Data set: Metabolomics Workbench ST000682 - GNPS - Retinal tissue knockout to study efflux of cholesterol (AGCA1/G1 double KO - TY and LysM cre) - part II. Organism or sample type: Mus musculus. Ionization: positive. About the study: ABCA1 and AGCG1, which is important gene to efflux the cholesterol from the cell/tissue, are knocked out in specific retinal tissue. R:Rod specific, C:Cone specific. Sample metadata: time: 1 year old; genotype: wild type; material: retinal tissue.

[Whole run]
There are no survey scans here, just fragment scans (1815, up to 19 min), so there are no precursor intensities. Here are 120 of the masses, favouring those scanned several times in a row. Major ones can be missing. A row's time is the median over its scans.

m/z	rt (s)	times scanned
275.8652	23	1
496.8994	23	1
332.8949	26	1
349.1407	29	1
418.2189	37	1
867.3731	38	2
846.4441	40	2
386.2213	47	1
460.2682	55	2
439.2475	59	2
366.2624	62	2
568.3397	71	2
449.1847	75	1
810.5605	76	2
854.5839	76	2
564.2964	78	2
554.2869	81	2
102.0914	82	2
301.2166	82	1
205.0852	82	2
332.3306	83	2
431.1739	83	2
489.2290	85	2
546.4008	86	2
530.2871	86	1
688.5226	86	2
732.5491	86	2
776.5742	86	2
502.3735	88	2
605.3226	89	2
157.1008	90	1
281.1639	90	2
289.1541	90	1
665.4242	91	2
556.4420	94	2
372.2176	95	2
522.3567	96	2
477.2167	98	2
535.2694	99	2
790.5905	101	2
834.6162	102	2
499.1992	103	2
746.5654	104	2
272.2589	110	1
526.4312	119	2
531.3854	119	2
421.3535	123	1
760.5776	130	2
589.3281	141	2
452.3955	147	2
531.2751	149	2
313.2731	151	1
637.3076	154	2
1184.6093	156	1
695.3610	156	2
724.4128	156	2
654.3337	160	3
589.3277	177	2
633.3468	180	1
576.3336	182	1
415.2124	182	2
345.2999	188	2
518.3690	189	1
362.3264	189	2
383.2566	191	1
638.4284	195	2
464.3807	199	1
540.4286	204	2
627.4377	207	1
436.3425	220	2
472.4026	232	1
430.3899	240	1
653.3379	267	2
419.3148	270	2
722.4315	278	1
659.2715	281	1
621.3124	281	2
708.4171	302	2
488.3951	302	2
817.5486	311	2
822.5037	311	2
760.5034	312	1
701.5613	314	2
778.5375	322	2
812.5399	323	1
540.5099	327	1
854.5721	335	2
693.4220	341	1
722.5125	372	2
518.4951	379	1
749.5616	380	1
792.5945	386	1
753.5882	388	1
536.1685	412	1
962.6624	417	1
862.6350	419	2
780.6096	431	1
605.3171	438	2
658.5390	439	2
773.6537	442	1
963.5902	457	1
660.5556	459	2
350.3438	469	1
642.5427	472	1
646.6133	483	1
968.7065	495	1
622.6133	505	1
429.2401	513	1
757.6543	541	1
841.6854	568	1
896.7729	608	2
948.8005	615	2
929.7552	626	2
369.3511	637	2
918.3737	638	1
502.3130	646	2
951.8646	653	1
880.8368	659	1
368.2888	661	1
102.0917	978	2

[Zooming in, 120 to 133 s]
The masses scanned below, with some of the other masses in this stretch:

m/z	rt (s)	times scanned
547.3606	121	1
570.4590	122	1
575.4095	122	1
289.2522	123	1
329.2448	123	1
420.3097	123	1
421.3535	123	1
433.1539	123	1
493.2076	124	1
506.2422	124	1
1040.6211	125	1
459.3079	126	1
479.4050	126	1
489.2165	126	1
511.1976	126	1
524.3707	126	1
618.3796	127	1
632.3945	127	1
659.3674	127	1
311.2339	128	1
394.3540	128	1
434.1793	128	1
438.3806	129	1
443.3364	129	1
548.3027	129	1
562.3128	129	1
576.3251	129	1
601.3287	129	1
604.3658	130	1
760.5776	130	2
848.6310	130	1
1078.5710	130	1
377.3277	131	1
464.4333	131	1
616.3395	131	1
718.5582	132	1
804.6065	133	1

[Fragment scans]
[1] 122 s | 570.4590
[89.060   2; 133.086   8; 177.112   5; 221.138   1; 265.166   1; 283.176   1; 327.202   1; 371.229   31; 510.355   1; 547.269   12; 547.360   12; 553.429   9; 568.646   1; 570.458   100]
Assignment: C29H64NO9+; most likely C29H60O9 as [M+NH4]+. No structure assigned. Confidence 0.92.
Peak formulas, by exact mass: 89.060 = C4H9O2+ | 133.086 = C6H13O3+ | 177.112 = C8H17O4+ | 221.138 = C10H21O5+ | 327.202 = C14H31O8+ | 371.229 = C16H35O9+ (C13H29N lost) | 553.429 = C29H61O9+ (NH3 lost) | 570.458 = C29H64NO9+ precursor
Possible structures for C29H60O9 [M+NH4]+ (probability): CCCCCCCCCCCC(C)OCCOCCOCCOCCOCCOCCOCCOCCO: 0.23 | CCCCCCCCCCCCCOCCOCCOCCOCCOCCOCCOCCOCCO: 0.06 | CCCCCCC(CCCCCC)OCCOCCOCCOCCOCCOCCOCCOCCO (in silico): 0.03 | none of these: 0.68

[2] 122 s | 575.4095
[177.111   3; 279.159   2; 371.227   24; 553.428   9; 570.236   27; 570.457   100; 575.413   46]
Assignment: Best ion formula, uncertain: C29H60NaO9+. Another ion of the same compound would help confirm this. Much of the strong signal is not assigned to this ion.

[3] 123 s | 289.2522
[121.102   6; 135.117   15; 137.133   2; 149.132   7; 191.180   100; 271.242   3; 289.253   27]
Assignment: Ion formula C20H33O+; adduct and structure open. Confidence 1.00.
Peak formulas, by exact mass: 121.102 = C9H13+ (C11H20O lost) | 135.117 = C10H15+ (C10H18O lost) | 149.132 = C11H17+ (C9H16O lost) | 191.180 = C14H23+ (C6H10O lost) | 289.253 = C20H33O+ precursor

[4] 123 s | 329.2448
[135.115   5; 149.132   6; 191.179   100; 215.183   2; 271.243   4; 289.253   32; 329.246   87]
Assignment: Best ion formula, uncertain: C20H34NaO2+. Confidence 0.57.
Peak formulas, by exact mass: 149.132 = C11H17+ (C9H17NaO2 lost) | 191.179 = C14H23+ (C6H11NaO2 lost) | 289.253 = C20H33O+ (HNaO lost) | 329.246 = C20H34NaO2+ precursor

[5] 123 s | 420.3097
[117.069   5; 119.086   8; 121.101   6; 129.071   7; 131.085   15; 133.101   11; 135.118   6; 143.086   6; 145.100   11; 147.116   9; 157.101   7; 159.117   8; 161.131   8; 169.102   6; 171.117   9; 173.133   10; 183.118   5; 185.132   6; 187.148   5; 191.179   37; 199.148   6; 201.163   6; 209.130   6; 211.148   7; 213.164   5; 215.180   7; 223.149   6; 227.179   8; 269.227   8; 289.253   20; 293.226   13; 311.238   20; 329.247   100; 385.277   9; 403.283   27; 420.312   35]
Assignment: Likely the lipid MG 22:6 (C25H38O4, [M+NH4]+). Confidence 0.74.
Peak formulas, by exact mass: 117.069 = C9H9+ | 119.086 = C9H11+ | 121.101 = C9H13+ | 129.071 = C10H9+ | 131.085 = C10H11+ | 133.101 = C10H13+ | 135.118 = C10H15+ | 143.086 = C11H11+ | 147.116 = C11H15+ | 157.101 = C12H13+ | 159.117 = C12H15+ | 169.102 = C13H13+ | 171.117 = C13H15+ | 173.133 = C13H17+ | 183.118 = C14H15+ | 185.132 = C14H17+ | 187.148 = C14H19+ | 191.179 = C14H23+ | 199.148 = C15H19+ | 201.163 = C15H21+ | 211.148 = C16H19+ | 213.164 = C16H21+ | 215.180 = C16H23+ | 223.149 = C17H19+ | 227.179 = C17H23+ (C8H19NO4 lost) | 269.227 = C20H29+ (C5H13NO4 lost) | 289.253 = C20H33O+ (C5H9NO3 lost) | 293.226 = C22H29+ | 311.238 = C22H31O+ | 329.247 = C22H33O2+ (C3H9NO2 lost) | 403.283 = C25H39O4+ (NH3 lost) | 420.312 = C25H42NO4+ precursor

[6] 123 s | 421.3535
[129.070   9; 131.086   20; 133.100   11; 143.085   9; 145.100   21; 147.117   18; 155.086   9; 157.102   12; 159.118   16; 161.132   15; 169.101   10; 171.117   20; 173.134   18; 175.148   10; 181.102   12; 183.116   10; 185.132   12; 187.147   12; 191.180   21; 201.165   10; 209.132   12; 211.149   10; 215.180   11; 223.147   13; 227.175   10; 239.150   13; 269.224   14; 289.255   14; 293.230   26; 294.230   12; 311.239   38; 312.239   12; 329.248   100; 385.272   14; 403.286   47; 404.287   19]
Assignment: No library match. Formula: undetermined. Small ions: 173.134 C13H17+, 171.117 C13H15+, 169.101 C13H13+, 161.132 C12H17+, 159.118 C12H15+, 157.102 C12H13+, 155.086 C12H11+, 147.117 C11H15+, 131.086 C10H11+, 129.070 C10H9+.

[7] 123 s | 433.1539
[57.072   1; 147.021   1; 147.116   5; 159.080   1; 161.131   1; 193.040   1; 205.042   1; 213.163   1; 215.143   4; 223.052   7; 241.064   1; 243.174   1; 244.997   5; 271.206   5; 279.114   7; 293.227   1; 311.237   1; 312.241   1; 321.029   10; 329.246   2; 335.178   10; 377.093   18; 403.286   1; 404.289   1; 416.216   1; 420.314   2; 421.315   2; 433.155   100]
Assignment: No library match. Candidate ion formulas, none certain: C21H26N2O6P+ 0.13. Precursor loses C4H8 to 377.093, H3PO4 to 335.178.

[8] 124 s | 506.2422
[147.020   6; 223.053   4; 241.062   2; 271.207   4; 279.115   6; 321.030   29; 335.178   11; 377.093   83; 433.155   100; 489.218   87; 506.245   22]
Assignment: C23H42NO7P2+; most likely C23H38O7P2 as [M+NH4]+. No structure assigned. Confidence 0.81.
Peak formulas, by exact mass: 147.020 = C5H8O3P+ | 279.115 = C15H20O3P+ | 321.030 = C11H15O7P2+ (C12H27N lost) | 335.178 = C19H28O3P+ | 377.093 = C15H23O7P2+ (C8H19N lost) | 433.155 = C19H31O7P2+ (C4H11N lost) | 489.218 = C23H39O7P2+ (NH3 lost) | 506.245 = C23H42NO7P2+ precursor
Possible structures for C23H38O7P2 [M+NH4]+ (probability): CC(C)(C)c1cc(C(C)(C)C)c(OP2OCC3(CO2)COP(=O)(O)OC3)c(C(C)(C)C)c1 (in silico): 0.18 | none of these: 0.82

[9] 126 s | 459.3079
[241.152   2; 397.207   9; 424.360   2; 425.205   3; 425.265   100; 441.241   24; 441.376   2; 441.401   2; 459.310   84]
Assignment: C23H48KO6+; most likely C23H48O6 as [M+K]+. No structure assigned. Confidence 0.85. Class: Organooxygen compounds. Another ion of the same compound would help confirm this.
Peak formulas, by exact mass: 425.265 = C22H42KO5+ | 459.310 = C23H48KO6+ precursor

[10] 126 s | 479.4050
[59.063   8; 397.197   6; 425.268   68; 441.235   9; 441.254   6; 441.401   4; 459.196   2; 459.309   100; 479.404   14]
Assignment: Ion formula C25H55N2O6+; adduct and structure open. Another ion of the same compound would help confirm this. Much of the strong signal is not assigned to this ion.

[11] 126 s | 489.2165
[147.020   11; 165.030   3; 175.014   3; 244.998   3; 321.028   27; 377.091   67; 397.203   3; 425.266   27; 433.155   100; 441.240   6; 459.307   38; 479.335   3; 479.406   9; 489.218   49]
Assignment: Appears at about the same time as scan 8, and together they fit one molecule, C23H38O7P2, as [M+NH4]+ there and [M+H]+ here. The ion is then C23H39O7P2+.
Peak formulas, by exact mass: 147.020 = C5H8O3P+ | 321.028 = C11H15O7P2+ (C12H24 lost) | 377.091 = C15H23O7P2+ (C8H16 lost) | 433.155 = C19H31O7P2+ (C4H8 lost) | 489.218 = C23H39O7P2+ precursor

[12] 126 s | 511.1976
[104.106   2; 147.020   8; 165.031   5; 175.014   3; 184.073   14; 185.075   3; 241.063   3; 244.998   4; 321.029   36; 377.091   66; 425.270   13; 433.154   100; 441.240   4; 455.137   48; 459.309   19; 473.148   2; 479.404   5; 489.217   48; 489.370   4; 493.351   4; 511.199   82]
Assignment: Appears at about the same time as scan 8, and together they fit one molecule, C23H38O7P2, as [M+NH4]+ there and [M+Na]+ here. That would make the ion C23H38NaO7P2+.
Peak formulas, by exact mass: 321.029 = C11H15O7P2+ (C12H23Na lost) | 455.137 = C19H30NaO7P2+ (C4H8 lost) | 511.199 = C23H38NaO7P2+ precursor

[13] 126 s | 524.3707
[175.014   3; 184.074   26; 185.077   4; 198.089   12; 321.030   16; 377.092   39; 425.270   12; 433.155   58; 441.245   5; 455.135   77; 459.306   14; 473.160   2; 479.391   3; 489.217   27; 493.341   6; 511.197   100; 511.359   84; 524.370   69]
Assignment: Ion formula C26H55NO7P+; adduct and structure open. Much of the strong signal is not assigned to this ion.

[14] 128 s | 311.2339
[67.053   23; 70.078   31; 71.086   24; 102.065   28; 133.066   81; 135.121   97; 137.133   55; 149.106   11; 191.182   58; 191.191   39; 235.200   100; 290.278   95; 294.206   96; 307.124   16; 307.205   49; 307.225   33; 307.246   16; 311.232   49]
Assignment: Best ion formula, uncertain: C17H31N2O3+.

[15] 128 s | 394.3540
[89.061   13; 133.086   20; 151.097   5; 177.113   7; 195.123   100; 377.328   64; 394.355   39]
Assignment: C21H48NO5+; most likely C21H44O5 as [M+NH4]+. No structure assigned. Confidence 0.95. Class: Organooxygen compounds.
Peak formulas, by exact mass: 151.097 = C6H15O4+ | 195.123 = C8H19O5+ (C13H29N lost) | 377.328 = C21H45O5+ (NH3 lost) | 394.355 = C21H48NO5+ precursor
Possible structures for C21H44O5 [M+NH4]+ (probability): 2-[2-[2-(2-tridecoxyethoxy)ethoxy]ethoxy]ethanol, CCCCCCCCCCCCCOCCOCCOCCOCCO: 0.26 | 2-[2-[2-[2-(11-methyldodecoxy)ethoxy]ethoxy]ethoxy]ethanol, CC(C)CCCCCCCCCCOCCOCCOCCOCCO: 0.03 | none of these: 0.71

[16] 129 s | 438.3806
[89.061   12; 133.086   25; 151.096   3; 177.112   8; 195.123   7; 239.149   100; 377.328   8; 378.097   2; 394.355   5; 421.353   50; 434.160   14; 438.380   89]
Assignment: Comes out with scan 9, and together they fit one molecule, C23H48O6, as [M+K]+ there and [M+NH4]+ here. So this ion is probably C23H52NO6+.
Peak formulas, by exact mass: 195.123 = C8H19O5+ | 239.149 = C10H23O6+ (C13H29N lost) | 377.328 = C21H45O5+ (C2H7NO lost) | 421.353 = C23H49O6+ (NH3 lost) | 438.380 = C23H52NO6+ precursor
Possible structures for C23H48O6 [M+NH4]+ (probability): 2-[2-[2-[2-(2-tridecoxyethoxy)ethoxy]ethoxy]ethoxy]ethanol, CCCCCCCCCCCCCOCCOCCOCCOCCOCCO: 0.20 | CCCCCCCCCCCC(C)OCCOCCOCCOCCOCCO (in silico): 0.08 | CC(C)CC(C)CCCC(C)CCOCCOCCOCCOCCOCCO: 0.03 | none of these: 0.69

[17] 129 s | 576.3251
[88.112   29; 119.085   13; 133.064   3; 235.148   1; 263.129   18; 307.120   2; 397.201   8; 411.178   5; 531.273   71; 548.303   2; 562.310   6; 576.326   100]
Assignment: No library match. Candidate ion formulas, none certain: C26H52NNaO9P+ 0.28. Small ions: 119.085 C9H11+, 88.112 C5H14N+.

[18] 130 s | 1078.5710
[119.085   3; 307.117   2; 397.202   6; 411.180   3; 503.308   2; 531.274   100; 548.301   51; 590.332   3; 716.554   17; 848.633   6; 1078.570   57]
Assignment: Best ion formula, uncertain: C66H80NO12+. Another ion of the same compound would help confirm this. Much of the strong signal is not assigned to this ion.

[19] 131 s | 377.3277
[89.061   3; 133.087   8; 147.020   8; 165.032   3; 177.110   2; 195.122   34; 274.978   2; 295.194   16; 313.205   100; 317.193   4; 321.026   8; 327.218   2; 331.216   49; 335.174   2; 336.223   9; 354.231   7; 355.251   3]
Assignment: Elutes with scan 15, and the two masses fit one molecule, C21H44O5, as [M+NH4]+ there and [M+H]+ here. That would make the ion C21H45O5+.

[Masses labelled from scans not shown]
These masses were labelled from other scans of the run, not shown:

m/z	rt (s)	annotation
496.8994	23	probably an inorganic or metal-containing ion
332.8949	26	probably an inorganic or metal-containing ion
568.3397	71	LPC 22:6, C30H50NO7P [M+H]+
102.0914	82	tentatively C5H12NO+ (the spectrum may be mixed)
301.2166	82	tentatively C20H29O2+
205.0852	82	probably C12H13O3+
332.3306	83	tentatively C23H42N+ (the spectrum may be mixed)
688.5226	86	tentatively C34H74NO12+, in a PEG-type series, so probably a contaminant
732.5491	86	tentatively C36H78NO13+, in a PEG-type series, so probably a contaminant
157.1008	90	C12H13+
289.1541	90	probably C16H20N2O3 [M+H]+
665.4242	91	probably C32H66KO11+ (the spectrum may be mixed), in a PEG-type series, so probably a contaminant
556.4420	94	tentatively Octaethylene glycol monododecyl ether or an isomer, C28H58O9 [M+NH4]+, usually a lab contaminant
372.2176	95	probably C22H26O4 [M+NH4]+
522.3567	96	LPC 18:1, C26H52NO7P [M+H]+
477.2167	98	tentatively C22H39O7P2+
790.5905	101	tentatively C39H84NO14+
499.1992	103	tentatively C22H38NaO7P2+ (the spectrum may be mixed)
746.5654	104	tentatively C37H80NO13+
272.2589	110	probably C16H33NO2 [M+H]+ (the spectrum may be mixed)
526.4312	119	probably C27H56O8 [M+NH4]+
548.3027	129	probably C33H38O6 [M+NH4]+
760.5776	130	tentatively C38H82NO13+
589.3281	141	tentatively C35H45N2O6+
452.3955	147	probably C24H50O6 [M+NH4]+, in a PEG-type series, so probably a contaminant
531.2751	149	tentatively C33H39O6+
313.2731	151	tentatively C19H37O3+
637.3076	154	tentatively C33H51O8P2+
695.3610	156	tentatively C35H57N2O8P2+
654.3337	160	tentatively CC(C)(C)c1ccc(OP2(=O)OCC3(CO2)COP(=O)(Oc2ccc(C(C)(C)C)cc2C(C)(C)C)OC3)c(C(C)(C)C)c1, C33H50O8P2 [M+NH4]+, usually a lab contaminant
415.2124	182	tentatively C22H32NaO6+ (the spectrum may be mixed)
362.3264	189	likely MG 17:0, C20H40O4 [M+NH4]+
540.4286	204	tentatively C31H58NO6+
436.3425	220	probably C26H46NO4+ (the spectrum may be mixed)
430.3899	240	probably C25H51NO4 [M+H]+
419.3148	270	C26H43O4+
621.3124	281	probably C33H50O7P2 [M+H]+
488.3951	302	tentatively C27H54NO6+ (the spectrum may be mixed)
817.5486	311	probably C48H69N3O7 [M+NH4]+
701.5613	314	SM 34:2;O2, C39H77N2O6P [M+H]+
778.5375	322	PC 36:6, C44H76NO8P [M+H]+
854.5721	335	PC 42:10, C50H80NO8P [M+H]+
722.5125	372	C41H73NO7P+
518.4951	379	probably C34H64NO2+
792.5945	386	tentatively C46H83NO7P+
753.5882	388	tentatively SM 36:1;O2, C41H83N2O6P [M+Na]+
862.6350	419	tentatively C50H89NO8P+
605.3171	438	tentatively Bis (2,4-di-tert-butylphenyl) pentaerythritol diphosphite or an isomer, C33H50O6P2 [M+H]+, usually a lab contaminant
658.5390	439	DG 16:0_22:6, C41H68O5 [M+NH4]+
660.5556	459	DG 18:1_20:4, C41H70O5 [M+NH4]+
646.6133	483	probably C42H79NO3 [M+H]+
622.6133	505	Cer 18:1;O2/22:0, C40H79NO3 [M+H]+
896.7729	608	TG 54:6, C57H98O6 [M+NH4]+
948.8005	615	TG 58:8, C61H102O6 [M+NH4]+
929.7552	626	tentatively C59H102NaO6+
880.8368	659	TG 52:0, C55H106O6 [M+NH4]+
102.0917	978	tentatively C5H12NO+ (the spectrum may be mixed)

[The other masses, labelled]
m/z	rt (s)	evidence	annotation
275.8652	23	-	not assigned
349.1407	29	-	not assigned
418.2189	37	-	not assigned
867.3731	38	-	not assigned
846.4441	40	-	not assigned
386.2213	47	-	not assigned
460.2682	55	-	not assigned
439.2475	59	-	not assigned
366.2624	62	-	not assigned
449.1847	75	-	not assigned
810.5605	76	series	likely an ethoxylated polymer, one of a series with steps of C2H4O
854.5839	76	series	likely an ethoxylated polymer, one of a series with steps of C2H4O
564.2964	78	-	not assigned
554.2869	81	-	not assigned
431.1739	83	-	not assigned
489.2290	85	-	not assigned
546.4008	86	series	likely an ethoxylated polymer, one of a series with steps of C2H4O
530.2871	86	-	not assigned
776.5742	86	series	likely an ethoxylated polymer, one of a series with steps of C2H4O
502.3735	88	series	likely an ethoxylated polymer, one of a series with steps of C2H4O
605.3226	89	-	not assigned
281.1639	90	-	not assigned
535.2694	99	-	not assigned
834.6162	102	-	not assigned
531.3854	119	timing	probably [M+Na]+ of the molecule that gives 526.4312 (C27H56O8)
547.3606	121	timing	probably [M+K]+ of the molecule that gives 526.4312 (C27H56O8)
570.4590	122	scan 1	probably C29H60O9 [M+NH4]+
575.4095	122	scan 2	tentatively C29H60NaO9+ (the spectrum may be mixed)
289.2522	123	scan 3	C20H33O+
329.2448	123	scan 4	tentatively C20H34NaO2+
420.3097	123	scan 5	likely MG 22:6, C25H38O4 [M+NH4]+
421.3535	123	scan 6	not assigned
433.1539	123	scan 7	not assigned
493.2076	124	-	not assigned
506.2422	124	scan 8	probably C23H38O7P2 [M+NH4]+
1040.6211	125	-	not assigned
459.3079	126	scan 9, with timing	probably [M+K]+ of the molecule that gives 438.3806 (C23H48O6)
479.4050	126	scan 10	probably C25H55N2O6+ (the spectrum may be mixed)
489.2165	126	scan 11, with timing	probably [M+H]+ of the molecule that gives 506.2422 (C23H38O7P2)
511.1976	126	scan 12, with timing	probably [M+Na]+ of the molecule that gives 506.2422 (C23H38O7P2)
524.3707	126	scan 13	probably C26H55NO7P+ (the spectrum may be mixed)
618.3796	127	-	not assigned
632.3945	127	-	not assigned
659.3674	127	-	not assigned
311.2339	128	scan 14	tentatively C17H31N2O3+
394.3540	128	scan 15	probably C21H44O5 [M+NH4]+
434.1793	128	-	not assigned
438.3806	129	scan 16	probably C23H48O6 [M+NH4]+
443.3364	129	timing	probably [M+Na]+ of the molecule that gives 438.3806 (C23H48O6)
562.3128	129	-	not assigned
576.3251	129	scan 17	not assigned
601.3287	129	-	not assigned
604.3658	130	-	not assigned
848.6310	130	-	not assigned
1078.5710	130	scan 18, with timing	probably [2M+NH4]+ of the molecule that gives 548.3027 (C33H38O6)
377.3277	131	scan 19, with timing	probably [M+H]+ of the molecule that gives 394.3540 (C21H44O5)
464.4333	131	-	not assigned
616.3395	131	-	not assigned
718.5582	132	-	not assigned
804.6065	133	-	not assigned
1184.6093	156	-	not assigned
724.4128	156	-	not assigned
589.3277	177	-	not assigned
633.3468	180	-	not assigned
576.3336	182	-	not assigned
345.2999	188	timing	probably [M+H]+ of the molecule that gives 362.3264 (likely MG 17:0)
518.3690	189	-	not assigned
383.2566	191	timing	probably [M+K]+ of the molecule that gives 362.3264 (likely MG 17:0)
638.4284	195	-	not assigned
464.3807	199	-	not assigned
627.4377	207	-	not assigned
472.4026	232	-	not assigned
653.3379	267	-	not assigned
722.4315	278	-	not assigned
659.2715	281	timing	probably [M+K]+ of the molecule that gives 621.3124 (C33H50O7P2)
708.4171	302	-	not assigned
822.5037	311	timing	probably [M+Na]+ of the molecule that gives 817.5486 (C48H69N3O7)
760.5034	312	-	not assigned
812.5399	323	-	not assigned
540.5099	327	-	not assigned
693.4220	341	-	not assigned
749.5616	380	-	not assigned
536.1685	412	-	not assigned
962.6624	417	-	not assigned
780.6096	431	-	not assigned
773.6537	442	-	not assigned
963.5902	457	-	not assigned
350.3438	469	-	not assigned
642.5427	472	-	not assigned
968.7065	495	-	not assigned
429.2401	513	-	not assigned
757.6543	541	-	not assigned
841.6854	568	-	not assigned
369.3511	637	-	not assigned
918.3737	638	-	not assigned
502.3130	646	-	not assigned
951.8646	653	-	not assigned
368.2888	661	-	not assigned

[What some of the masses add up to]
- At 119 s, 3 masses probably come from one molecule, C27H56O8: 526.4312 [M+NH4]+, 531.3854 [M+Na]+ and 547.3606 [M+K]+.
- At 124 s, 3 masses probably come from one molecule, C23H38O7P2: 506.2422 [M+NH4]+, 489.2165 [M+H]+ and 511.1976 [M+Na]+.
- At 128 s, 2 masses probably come from one molecule, C21H44O5: 394.3540 [M+NH4]+ and 377.3277 [M+H]+.
- At 129 s, 3 masses probably come from one molecule, C23H48O6: 438.3806 [M+NH4]+, 443.3364 [M+Na]+ and 459.3079 [M+K]+.
- At 129 s, 2 masses probably come from one molecule, C33H38O6: 548.3027 [M+NH4]+ and 1078.5710 [2M+NH4]+.
- At 189 s, 3 masses probably come from one molecule, likely MG 17:0 (C20H40O4): 362.3264 [M+NH4]+, 345.2999 [M+H]+ and 383.2566 [M+K]+.
- At 281 s, 2 masses probably come from one molecule, C33H50O7P2: 621.3124 [M+H]+ and 659.2715 [M+K]+.
- At 311 s, 2 masses probably come from one molecule, C48H69N3O7: 817.5486 [M+NH4]+ and 822.5037 [M+Na]+.